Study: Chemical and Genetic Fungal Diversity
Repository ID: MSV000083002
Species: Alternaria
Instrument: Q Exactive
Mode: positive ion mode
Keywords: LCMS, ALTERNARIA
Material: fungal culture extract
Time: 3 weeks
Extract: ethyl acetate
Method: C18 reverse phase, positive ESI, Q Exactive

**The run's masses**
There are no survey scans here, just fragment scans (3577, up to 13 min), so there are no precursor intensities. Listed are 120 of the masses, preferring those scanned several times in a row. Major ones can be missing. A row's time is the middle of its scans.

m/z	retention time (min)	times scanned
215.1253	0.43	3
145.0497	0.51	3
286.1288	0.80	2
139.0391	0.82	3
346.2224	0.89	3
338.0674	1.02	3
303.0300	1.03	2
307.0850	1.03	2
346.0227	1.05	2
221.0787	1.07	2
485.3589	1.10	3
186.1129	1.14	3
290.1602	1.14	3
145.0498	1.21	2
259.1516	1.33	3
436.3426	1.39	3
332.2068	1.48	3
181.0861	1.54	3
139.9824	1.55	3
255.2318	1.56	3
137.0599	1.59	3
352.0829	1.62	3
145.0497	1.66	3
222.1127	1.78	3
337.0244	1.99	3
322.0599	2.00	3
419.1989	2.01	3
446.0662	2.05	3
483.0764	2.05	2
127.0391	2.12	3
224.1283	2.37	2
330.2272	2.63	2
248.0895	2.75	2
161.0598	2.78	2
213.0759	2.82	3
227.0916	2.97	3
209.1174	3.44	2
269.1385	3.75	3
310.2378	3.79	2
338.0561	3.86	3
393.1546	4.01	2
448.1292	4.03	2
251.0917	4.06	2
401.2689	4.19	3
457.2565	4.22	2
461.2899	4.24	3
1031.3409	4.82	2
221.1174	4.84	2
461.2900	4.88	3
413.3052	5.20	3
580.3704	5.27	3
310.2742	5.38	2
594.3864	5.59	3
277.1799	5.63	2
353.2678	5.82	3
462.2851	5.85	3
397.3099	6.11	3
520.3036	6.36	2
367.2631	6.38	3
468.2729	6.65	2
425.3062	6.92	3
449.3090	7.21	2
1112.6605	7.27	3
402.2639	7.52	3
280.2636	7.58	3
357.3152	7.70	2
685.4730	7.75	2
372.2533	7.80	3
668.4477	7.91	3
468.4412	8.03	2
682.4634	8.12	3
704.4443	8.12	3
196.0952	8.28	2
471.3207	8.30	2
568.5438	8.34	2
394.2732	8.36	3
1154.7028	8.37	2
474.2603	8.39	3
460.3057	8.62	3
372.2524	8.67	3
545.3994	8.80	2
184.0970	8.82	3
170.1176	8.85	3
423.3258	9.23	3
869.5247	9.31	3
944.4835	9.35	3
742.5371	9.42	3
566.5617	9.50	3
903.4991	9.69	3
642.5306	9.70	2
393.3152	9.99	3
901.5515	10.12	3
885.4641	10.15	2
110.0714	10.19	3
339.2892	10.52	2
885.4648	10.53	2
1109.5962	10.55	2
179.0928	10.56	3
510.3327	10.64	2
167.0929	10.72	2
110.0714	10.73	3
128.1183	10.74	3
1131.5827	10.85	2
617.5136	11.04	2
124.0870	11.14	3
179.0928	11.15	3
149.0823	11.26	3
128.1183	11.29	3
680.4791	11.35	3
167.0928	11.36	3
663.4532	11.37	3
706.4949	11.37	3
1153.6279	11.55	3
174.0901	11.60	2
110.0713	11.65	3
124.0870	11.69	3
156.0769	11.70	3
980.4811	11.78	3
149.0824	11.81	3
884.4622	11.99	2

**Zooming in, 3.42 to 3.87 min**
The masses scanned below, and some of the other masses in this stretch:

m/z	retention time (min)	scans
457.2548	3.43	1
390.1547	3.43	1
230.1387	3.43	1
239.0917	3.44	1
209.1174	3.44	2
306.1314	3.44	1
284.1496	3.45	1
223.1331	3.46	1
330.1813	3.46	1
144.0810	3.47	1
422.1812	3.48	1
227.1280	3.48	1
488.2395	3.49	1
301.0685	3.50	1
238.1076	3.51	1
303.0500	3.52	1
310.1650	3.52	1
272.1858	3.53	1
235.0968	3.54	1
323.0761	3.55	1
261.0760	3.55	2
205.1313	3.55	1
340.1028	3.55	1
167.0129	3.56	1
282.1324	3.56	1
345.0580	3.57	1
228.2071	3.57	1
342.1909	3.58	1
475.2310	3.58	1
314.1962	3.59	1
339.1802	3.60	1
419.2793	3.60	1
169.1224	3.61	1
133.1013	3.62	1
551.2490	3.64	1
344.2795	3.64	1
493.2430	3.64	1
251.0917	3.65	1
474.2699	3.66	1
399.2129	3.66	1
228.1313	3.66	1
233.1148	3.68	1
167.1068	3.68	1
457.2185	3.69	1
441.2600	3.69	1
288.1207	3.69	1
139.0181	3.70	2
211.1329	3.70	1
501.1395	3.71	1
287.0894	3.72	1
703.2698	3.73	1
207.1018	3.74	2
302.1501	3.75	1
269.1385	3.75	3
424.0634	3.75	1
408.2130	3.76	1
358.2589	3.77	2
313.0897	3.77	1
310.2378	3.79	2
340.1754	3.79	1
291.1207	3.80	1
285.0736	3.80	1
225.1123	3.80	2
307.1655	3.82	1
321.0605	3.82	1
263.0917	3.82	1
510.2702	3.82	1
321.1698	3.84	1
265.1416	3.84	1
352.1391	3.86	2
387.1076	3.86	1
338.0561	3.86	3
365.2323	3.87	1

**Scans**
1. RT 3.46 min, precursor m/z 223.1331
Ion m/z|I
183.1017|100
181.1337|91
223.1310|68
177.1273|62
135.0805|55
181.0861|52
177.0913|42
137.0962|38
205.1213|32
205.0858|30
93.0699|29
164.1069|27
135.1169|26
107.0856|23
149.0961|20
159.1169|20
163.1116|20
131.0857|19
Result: Mass differences fit C3H6 to 181.0861, CH2O2 to 177.1273, C2H6O to 177.0913, CH2O2 + H2O to 159.1169. By mass alone: 164.1069 C10H14NO+, 163.1116 C11H15O+, 159.1169 C12H15+, 149.0961 C10H13O+, 137.0962 C9H13O+, 135.1169 C10H15+, 135.0805 C9H11O+, 131.0857 C10H11+, 107.0856 C8H11+, 93.0699 C7H9+.

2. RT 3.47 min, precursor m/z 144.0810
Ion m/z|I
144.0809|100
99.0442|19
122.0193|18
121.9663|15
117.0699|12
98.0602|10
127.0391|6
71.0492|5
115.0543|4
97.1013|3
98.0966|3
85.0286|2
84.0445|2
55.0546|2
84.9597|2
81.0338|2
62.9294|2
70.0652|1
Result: Ion formula C10H10N+; adduct and structure open. This scan alone may not settle the call.

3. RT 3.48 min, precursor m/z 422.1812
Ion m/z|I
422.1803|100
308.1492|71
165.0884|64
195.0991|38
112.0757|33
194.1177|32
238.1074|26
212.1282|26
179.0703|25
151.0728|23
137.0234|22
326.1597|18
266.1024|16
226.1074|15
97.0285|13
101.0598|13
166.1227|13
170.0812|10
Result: Tentative composition C21H28NO8+.
Peak assignments: 97.0285 = C5H5O2+; 101.0598 = C5H9O2+; 112.0757 = C6H10NO+; 137.0234 = C7H5O3+; 166.1227 = C10H16NO+; 170.0812 = C8H12NO3+; 179.0703 = C10H11O3+; 194.1177 = C11H16NO2+; 212.1282 = C11H18NO3+; 226.1074 = C11H16NO4+; 238.1074 = C12H16NO4+; 266.1024 = C13H16NO5+; 308.1492 = C16H22NO5+; 326.1597 = C16H24NO6+ loss of C5H4O2; 422.1803 = C21H28NO8+ precursor

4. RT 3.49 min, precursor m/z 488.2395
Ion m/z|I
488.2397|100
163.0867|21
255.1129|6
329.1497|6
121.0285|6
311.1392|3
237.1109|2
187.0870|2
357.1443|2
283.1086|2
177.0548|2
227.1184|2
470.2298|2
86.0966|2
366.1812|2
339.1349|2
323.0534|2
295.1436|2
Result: Ion C25H34N3O7+, likely [M+H]+ of C25H33N3O7; structure open.
Peak assignments: 86.0966 = C5H12N+; 121.0285 = C7H5O2+; 163.0867 = C9H11N2O+; 177.0548 = C10H9O3+; 187.0870 = C11H11N2O+; 227.1184 = C14H15N2O+; 237.1109 = C11H15N3O3+•; 255.1129 = C15H15N2O2+; 283.1086 = C16H15N2O3+; 295.1436 = C18H19N2O2+; 311.1392 = C18H19N2O3+; 329.1497 = C18H21N2O4+; 339.1349 = C19H19N2O4+; 357.1443 = C19H21N2O5+; 366.1812 = C21H24N3O3+; 470.2298 = C25H32N3O6+ loss of H2O; 488.2397 = C25H34N3O7+ precursor

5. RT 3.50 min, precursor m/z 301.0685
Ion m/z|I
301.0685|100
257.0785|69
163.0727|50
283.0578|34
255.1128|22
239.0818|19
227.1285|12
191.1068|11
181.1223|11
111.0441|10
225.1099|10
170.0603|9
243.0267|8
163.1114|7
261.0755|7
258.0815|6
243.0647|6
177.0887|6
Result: Ion C14H14NaO6+, likely [M+Na]+ of C14H14O6; structure open.

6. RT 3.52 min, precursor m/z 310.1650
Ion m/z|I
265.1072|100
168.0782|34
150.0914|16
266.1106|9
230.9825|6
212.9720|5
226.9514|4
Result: Ion C16H24NO5+, likely [M+NH4]+ of C16H20O5; structure open.
Peak assignments: 150.0914 = C9H12NO+; 168.0782 = C9H12O3+•; 265.1072 = C14H17O5+ loss of C2H7N

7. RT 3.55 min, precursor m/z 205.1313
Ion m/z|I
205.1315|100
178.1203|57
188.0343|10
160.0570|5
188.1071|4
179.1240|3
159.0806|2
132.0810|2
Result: Tentative composition C10H18N2NaO+. This scan alone may not settle the call.
Peak assignments: 132.0810 = C9H10N+; 178.1203 = C9H17NNaO+ loss of HCN; 205.1315 = C10H18N2NaO+ precursor

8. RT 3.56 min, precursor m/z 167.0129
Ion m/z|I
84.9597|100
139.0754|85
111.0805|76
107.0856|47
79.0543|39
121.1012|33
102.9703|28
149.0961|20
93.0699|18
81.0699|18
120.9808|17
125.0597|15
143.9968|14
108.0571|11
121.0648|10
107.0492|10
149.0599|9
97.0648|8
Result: Reads as inorganic or metal-containing ion. This scan alone may not settle the call.

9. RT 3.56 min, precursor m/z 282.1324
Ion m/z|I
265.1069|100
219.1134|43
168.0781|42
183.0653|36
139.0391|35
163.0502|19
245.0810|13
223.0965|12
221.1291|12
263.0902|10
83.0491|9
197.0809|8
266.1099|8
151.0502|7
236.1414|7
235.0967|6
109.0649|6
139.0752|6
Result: Mass differences fit NH3 to 265.1069. By mass alone: 139.0391 C7H7O3+, 109.0649 C7H9O+, 83.0491 C5H7O+.

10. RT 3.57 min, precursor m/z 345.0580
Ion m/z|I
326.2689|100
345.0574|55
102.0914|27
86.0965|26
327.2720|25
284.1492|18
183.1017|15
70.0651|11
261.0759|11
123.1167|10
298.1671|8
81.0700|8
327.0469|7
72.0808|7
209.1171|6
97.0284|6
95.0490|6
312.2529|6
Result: By mass alone: 123.1167 C9H15+, 102.0914 C5H12NO+, 97.0284 C5H5O2+, 95.0490 C6H7O+, 86.0965 C5H12N+, 81.0700 C6H9+, 72.0808 C4H10N+, 70.0651 C4H8N+.

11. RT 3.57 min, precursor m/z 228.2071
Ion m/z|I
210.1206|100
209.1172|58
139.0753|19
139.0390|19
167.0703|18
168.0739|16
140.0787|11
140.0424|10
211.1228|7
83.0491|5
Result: Ion formula C12H26N3O+; adduct and structure open. This scan alone may not settle the call. Much of the strong signal is not assigned to this ion.

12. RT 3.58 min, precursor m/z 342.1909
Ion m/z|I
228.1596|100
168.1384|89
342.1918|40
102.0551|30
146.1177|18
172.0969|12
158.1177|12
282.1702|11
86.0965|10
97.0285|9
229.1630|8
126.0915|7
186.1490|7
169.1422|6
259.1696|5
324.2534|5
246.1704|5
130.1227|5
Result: Tentative composition C17H28NO6+.
Peak assignments: 86.0965 = C5H12N+; 97.0285 = C5H5O2+; 102.0551 = C4H8NO2+; 126.0915 = C7H12NO+; 130.1227 = C7H16NO+; 146.1177 = C7H16NO2+; 158.1177 = C8H16NO2+; 168.1384 = C10H18NO+; 172.0969 = C8H14NO3+; 186.1490 = C10H20NO2+; 228.1596 = C12H22NO3+; 246.1704 = C12H24NO4+ loss of C5H4O2; 282.1702 = C15H24NO4+ loss of C2H4O2; 342.1918 = C17H28NO6+ precursor

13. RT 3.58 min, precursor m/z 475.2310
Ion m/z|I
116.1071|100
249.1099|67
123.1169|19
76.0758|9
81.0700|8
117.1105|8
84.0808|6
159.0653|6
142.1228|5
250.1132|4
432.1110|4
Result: Ion formula C24H36NaO8+; adduct and structure open. Another ion of the same compound would help confirm this.

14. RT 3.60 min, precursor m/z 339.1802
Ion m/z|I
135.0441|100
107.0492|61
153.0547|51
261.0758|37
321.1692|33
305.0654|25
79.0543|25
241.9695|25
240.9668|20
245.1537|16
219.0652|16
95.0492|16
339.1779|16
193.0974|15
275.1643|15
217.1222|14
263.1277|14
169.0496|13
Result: Ion C18H27O6+, likely [M+H]+ of C18H26O6; structure open.
Peak assignments: 79.0543 = C6H7+; 95.0492 = C6H7O+; 107.0492 = C7H7O+; 135.0441 = C8H7O2+; 153.0547 = C8H9O3+; 169.0496 = C8H9O4+; 217.1222 = C14H17O2+; 245.1537 = C16H21O2+ loss of C2H6O4; 263.1277 = C15H19O4+ loss of C3H8O2; 275.1643 = C17H23O3+ loss of CH2O2 + H2O; 321.1692 = C18H25O5+ loss of H2O; 339.1779 = C18H27O6+ precursor

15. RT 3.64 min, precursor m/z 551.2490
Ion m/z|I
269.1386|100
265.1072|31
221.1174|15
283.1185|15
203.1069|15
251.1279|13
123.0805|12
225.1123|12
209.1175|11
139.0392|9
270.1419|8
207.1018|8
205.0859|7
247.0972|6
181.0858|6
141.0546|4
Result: Tentative composition C28H39O11+.
Peak assignments: 123.0805 = C8H11O+; 139.0392 = C7H7O3+; 141.0546 = C7H9O3+; 181.0858 = C10H13O3+; 203.1069 = C13H15O2+; 205.0859 = C12H13O3+; 207.1018 = C12H15O3+; 209.1175 = C12H17O3+; 221.1174 = C13H17O3+; 225.1123 = C12H17O4+; 247.0972 = C14H15O4+; 251.1279 = C14H19O4+; 265.1072 = C14H17O5+; 269.1386 = C14H21O5+; 283.1185 = C14H19O6+

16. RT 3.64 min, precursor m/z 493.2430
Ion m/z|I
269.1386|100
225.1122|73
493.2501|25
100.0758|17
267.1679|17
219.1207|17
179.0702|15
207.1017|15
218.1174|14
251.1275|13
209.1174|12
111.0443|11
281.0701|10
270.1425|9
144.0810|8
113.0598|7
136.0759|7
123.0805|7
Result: Tentative composition C26H37O9+.
Peak assignments: 111.0443 = C6H7O2+; 113.0598 = C6H9O2+; 123.0805 = C8H11O+; 179.0702 = C10H11O3+; 207.1017 = C12H15O3+; 209.1174 = C12H17O3+; 225.1122 = C12H17O4+; 251.1275 = C14H19O4+; 269.1386 = C14H21O5+

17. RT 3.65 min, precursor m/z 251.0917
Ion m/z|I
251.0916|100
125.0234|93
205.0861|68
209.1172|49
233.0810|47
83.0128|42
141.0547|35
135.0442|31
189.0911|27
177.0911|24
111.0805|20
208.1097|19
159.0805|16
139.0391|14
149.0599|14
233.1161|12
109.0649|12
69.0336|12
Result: Ion C13H15O5+, likely [M+H]+ of C13H14O5; structure open.
Peak assignments: 69.0336 = C4H5O+; 83.0128 = C4H3O2+; 109.0649 = C7H9O+; 111.0805 = C7H11O+; 125.0234 = C6H5O3+; 135.0442 = C8H7O2+; 139.0391 = C7H7O3+; 141.0547 = C7H9O3+; 149.0599 = C9H9O2+; 159.0805 = C11H11O+ loss of C2H4O4; 177.0911 = C11H13O2+ loss of C2H2O3; 189.0911 = C12H13O2+ loss of CH2O3; 205.0861 = C12H13O3+ loss of CH2O2; 233.0810 = C13H13O4+ loss of H2O; 251.0916 = C13H15O5+ precursor

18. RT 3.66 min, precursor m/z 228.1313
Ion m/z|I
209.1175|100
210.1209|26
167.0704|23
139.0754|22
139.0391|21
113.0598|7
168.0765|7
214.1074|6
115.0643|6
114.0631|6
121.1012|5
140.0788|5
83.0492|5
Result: Ion C12H19O4+, likely [M+H]+ of C12H18O4; structure open. What was isolated is the M+1 isotope of that ion.

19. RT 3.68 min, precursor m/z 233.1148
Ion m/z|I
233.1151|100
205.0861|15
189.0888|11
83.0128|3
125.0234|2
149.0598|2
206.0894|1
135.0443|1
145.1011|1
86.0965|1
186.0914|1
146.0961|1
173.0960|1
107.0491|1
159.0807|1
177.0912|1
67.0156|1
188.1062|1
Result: Tentative composition C12H18NaO3+. This scan alone may not settle the call.
Peak assignments: 67.0156 = C2H4NaO+; 83.0128 = C4H3O2+; 107.0491 = C7H7O+; 125.0234 = C6H5O3+; 135.0443 = C8H7O2+; 145.1011 = C11H13+; 149.0598 = C9H9O2+; 159.0807 = C11H11O+; 173.0960 = C12H13O+; 177.0912 = C11H13O2+; 189.0888 = C10H14NaO2+ loss of C2H4O; 233.1151 = C12H18NaO3+ precursor

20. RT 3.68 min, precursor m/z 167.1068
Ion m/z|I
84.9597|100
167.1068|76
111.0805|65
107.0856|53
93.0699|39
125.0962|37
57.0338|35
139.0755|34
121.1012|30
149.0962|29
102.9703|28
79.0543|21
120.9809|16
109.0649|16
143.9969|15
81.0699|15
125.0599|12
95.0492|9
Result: Ion formula C10H15O2+; adduct and structure open.
Peak assignments: 57.0338 = C3H5O+; 79.0543 = C6H7+ loss of C4H8O2; 81.0699 = C6H9+ loss of C4H6O2; 93.0699 = C7H9+ loss of C3H6O2; 95.0492 = C6H7O+ loss of C4H8O; 107.0856 = C8H11+ loss of C2H4O2; 109.0649 = C7H9O+ loss of C3H6O; 111.0805 = C7H11O+ loss of C3H4O; 121.1012 = C9H13+ loss of CH2O2; 125.0599 = C7H9O2+ loss of C3H6; 125.0962 = C8H13O+ loss of C2H2O; 139.0755 = C8H11O2+ loss of C2H4; 149.0962 = C10H13O+ loss of H2O; 167.1068 = C10H15O2+ precursor

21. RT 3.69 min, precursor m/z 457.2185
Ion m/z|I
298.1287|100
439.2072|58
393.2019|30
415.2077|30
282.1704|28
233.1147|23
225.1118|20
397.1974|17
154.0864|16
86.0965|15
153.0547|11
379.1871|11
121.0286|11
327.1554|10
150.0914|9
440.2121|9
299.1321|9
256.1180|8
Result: Mass differences fit H2O to 439.2072, C2H2O to 415.2077, C2H4O2 to 397.1974, CH2O2 + H2O to 393.2019. Candidate ion formulas, none certain: C21H33N2O9+ 0.87. If right, neutral C21H32N2O9, [M+H]+. If C21H33N2O9+: peaks explained: 439.2072 C21H31N2O8+, 415.2077 C19H31N2O8+, 397.1974 C19H29N2O7+, 393.2019 C20H29N2O6+, 379.1871 C19H27N2O6+, 327.1554 C15H23N2O6+, 298.1287 C14H20NO6+, 282.1704 C15H24NO4+, 256.1180 C12H18NO5+, 225.1118 C12H17O4+, 154.0864 C8H12NO2+, 153.0547 C8H9O3+, 150.0914 C9H12NO+, 121.0286 C7H5O2+, 86.0965 C5H12N+.

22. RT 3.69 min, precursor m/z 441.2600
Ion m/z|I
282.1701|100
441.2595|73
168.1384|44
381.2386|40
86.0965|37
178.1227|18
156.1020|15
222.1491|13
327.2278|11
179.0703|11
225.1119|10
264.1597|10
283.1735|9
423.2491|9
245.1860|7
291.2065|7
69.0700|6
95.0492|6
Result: Mass differences fit C2H4O2 to 381.2386. Candidate ion formulas, none certain: C22H37N2O7+ 0.90. If right, neutral C22H36N2O7, [M+H]+. If C22H37N2O7+: peaks explained: 423.2491 C22H35N2O6+, 381.2386 C20H33N2O5+, 327.2278 C17H31N2O4+, 291.2065 C17H27N2O2+, 282.1701 C15H24NO4+, 264.1597 C15H22NO3+, 245.1860 C12H25N2O3+, 225.1119 C12H17O4+, 222.1491 C13H20NO2+, 179.0703 C10H11O3+, 178.1227 C11H16NO+, 168.1384 C10H18NO+, 156.1020 C8H14NO2+, 95.0492 C6H7O+, 86.0965 C5H12N+, 69.0700 C5H9+.

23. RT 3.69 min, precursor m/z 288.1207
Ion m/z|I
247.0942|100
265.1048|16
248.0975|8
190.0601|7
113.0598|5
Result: Tentative composition C14H19NNaO4+. Another ion of the same compound would help confirm this.
Peak assignments: 113.0598 = C6H9O2+; 247.0942 = C12H16NaO4+ loss of C2H3N

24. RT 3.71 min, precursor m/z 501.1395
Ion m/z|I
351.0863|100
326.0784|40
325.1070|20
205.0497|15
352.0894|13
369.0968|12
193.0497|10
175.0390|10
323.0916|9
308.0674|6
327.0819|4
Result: Ion C25H25O11+, likely [M+H]+ of C25H24O11; structure open.
Peak assignments: 175.0390 = C10H7O3+; 193.0497 = C10H9O4+; 205.0497 = C11H9O4+; 323.0916 = C19H15O5+; 325.1070 = C19H17O5+; 326.0784 = C18H14O6+•; 351.0863 = C20H15O6+; 369.0968 = C20H17O7+

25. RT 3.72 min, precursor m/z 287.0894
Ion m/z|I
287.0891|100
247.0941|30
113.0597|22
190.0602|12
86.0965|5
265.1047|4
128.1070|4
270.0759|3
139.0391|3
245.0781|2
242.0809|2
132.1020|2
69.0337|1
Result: By mass alone: 139.0391 C7H7O3+, 132.1020 C6H14NO2+, 128.1070 C7H14NO+, 113.0597 C6H9O2+, 86.0965 C5H12N+.

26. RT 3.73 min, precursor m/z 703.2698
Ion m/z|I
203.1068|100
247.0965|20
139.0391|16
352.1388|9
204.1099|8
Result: Ion C34H43N2O14+, likely [2M+H]+ of C17H21NO7; structure open. Another ion of the same compound would help confirm this.
Peak assignments: 139.0391 = C7H7O3+; 203.1068 = C13H15O2+; 247.0965 = C14H15O4+; 352.1388 = C17H22NO7+

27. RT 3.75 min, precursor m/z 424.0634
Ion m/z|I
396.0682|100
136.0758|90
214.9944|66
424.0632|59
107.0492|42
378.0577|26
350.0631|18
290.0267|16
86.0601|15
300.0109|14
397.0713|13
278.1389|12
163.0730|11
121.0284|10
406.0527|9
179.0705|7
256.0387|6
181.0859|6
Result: Ion C17H18N3O6S2+, likely [M+H]+ of C17H17N3O6S2; structure open.
Peak assignments: 86.0601 = C4H8NO+; 107.0492 = C7H7O+; 121.0284 = C7H5O2+; 136.0758 = C8H10NO+; 179.0705 = C10H11O3+; 181.0859 = C10H13O3+; 256.0387 = C9H10N3O4S+; 290.0267 = C9H12N3O4S2+; 300.0109 = C10H10N3O4S2+; 350.0631 = C15H16N3O3S2+ loss of C2H2O3; 378.0577 = C16H16N3O4S2+ loss of CH2O2; 396.0682 = C16H18N3O5S2+ loss of CO; 406.0527 = C17H16N3O5S2+ loss of H2O; 424.0632 = C17H18N3O6S2+ precursor

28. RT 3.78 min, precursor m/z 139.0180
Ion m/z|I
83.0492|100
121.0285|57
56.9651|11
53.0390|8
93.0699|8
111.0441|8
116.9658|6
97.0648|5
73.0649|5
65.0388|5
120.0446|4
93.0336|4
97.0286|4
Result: No confident match or formula.

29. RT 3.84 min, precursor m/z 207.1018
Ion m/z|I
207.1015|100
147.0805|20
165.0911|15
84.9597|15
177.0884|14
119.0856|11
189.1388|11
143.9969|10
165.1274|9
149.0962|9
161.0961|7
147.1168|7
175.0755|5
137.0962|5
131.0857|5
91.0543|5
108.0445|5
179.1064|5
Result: Mass differences fit CH4O to 175.0755, C2H2O to 165.0911, CH2O2 to 161.0961, C2H4O2 to 147.0805. By mass alone: 149.0962 C10H13O+, 147.1168 C11H15+, 137.0962 C9H13O+, 131.0857 C10H11+, 119.0856 C9H11+, 91.0543 C7H7+.

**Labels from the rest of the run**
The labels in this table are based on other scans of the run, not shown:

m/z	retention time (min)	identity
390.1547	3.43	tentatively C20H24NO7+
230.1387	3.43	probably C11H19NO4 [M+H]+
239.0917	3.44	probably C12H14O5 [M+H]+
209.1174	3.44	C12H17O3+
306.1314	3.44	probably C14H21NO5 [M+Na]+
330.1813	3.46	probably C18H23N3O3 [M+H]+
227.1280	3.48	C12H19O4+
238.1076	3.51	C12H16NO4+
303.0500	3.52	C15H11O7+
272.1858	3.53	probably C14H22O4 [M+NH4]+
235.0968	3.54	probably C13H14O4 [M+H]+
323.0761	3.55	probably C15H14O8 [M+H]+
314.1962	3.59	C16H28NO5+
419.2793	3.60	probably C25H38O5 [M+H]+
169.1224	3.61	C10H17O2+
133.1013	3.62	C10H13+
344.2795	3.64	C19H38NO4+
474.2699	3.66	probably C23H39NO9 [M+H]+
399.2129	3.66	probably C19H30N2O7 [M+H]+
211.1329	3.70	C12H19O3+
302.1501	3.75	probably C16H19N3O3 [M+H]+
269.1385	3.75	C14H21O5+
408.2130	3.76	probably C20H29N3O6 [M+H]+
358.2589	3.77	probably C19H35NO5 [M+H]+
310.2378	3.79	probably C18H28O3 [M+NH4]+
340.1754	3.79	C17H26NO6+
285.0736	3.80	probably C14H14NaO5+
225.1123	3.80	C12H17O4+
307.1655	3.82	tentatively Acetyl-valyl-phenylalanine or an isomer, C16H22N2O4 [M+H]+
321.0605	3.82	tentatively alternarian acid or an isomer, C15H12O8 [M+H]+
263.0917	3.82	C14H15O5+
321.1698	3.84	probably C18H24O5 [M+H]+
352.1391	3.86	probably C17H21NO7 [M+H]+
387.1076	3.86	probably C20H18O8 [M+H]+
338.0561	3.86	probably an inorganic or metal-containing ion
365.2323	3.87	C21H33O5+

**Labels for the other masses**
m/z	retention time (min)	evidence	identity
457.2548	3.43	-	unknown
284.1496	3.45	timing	probably [M+H]+ of the molecule that gives 306.1314 (C14H21NO5)
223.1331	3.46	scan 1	unknown
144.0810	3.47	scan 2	probably C10H10N+
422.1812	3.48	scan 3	tentatively C21H28NO8+
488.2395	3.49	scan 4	probably C25H33N3O7 [M+H]+
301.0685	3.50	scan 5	probably C14H14O6 [M+Na]+
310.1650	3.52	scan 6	probably C16H20O5 [M+NH4]+
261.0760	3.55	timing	probably [M+H-H2O]+ of the molecule that gives 301.0685 (C14H14O6)
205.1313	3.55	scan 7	tentatively C10H18N2NaO+
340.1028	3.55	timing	probably [M+NH4]+ of the molecule that gives 323.0761 (C15H14O8)
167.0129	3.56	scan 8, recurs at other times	probably an inorganic or metal-containing ion (perhaps background, or a peak's tail)
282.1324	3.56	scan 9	unknown
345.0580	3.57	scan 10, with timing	probably [M+Na]+ of the molecule that gives 323.0761 (C15H14O8)
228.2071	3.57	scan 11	probably C12H26N3O+ (the spectrum may be mixed)
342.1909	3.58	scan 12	tentatively C17H28NO6+
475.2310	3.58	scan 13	probably C24H36NaO8+
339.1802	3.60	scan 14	probably C18H26O6 [M+H]+
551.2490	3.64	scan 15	tentatively C28H39O11+
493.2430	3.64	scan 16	tentatively C26H37O9+
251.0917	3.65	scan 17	probably C13H14O5 [M+H]+
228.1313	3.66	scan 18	perhaps an isotope peak of C12H19O4+
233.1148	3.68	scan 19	tentatively C12H18NaO3+
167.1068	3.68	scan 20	C10H15O2+
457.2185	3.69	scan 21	unknown
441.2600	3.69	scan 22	unknown
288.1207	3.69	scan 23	tentatively C14H19NNaO4+
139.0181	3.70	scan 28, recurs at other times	unknown (perhaps background, or a peak's tail)
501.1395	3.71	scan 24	probably C25H24O11 [M+H]+
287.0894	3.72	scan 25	unknown
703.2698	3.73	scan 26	probably C17H21NO7 [2M+H]+
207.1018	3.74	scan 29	unknown
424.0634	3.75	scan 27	probably C17H17N3O6S2 [M+H]+
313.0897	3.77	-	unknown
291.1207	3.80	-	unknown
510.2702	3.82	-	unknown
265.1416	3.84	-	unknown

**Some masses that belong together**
- At 3.44 min, 2 masses probably come from one molecule, C14H21NO5: 306.1314 [M+Na]+ and 284.1496 [M+H]+.
- At 3.50 min, 2 masses probably come from one molecule, C14H14O6: 301.0685 [M+Na]+ and 261.0760 [M+H-H2O]+.
- At 3.55 min, 3 masses probably come from one molecule, C15H14O8: 323.0761 [M+H]+, 345.0580 [M+Na]+ and 340.1028 [M+NH4]+.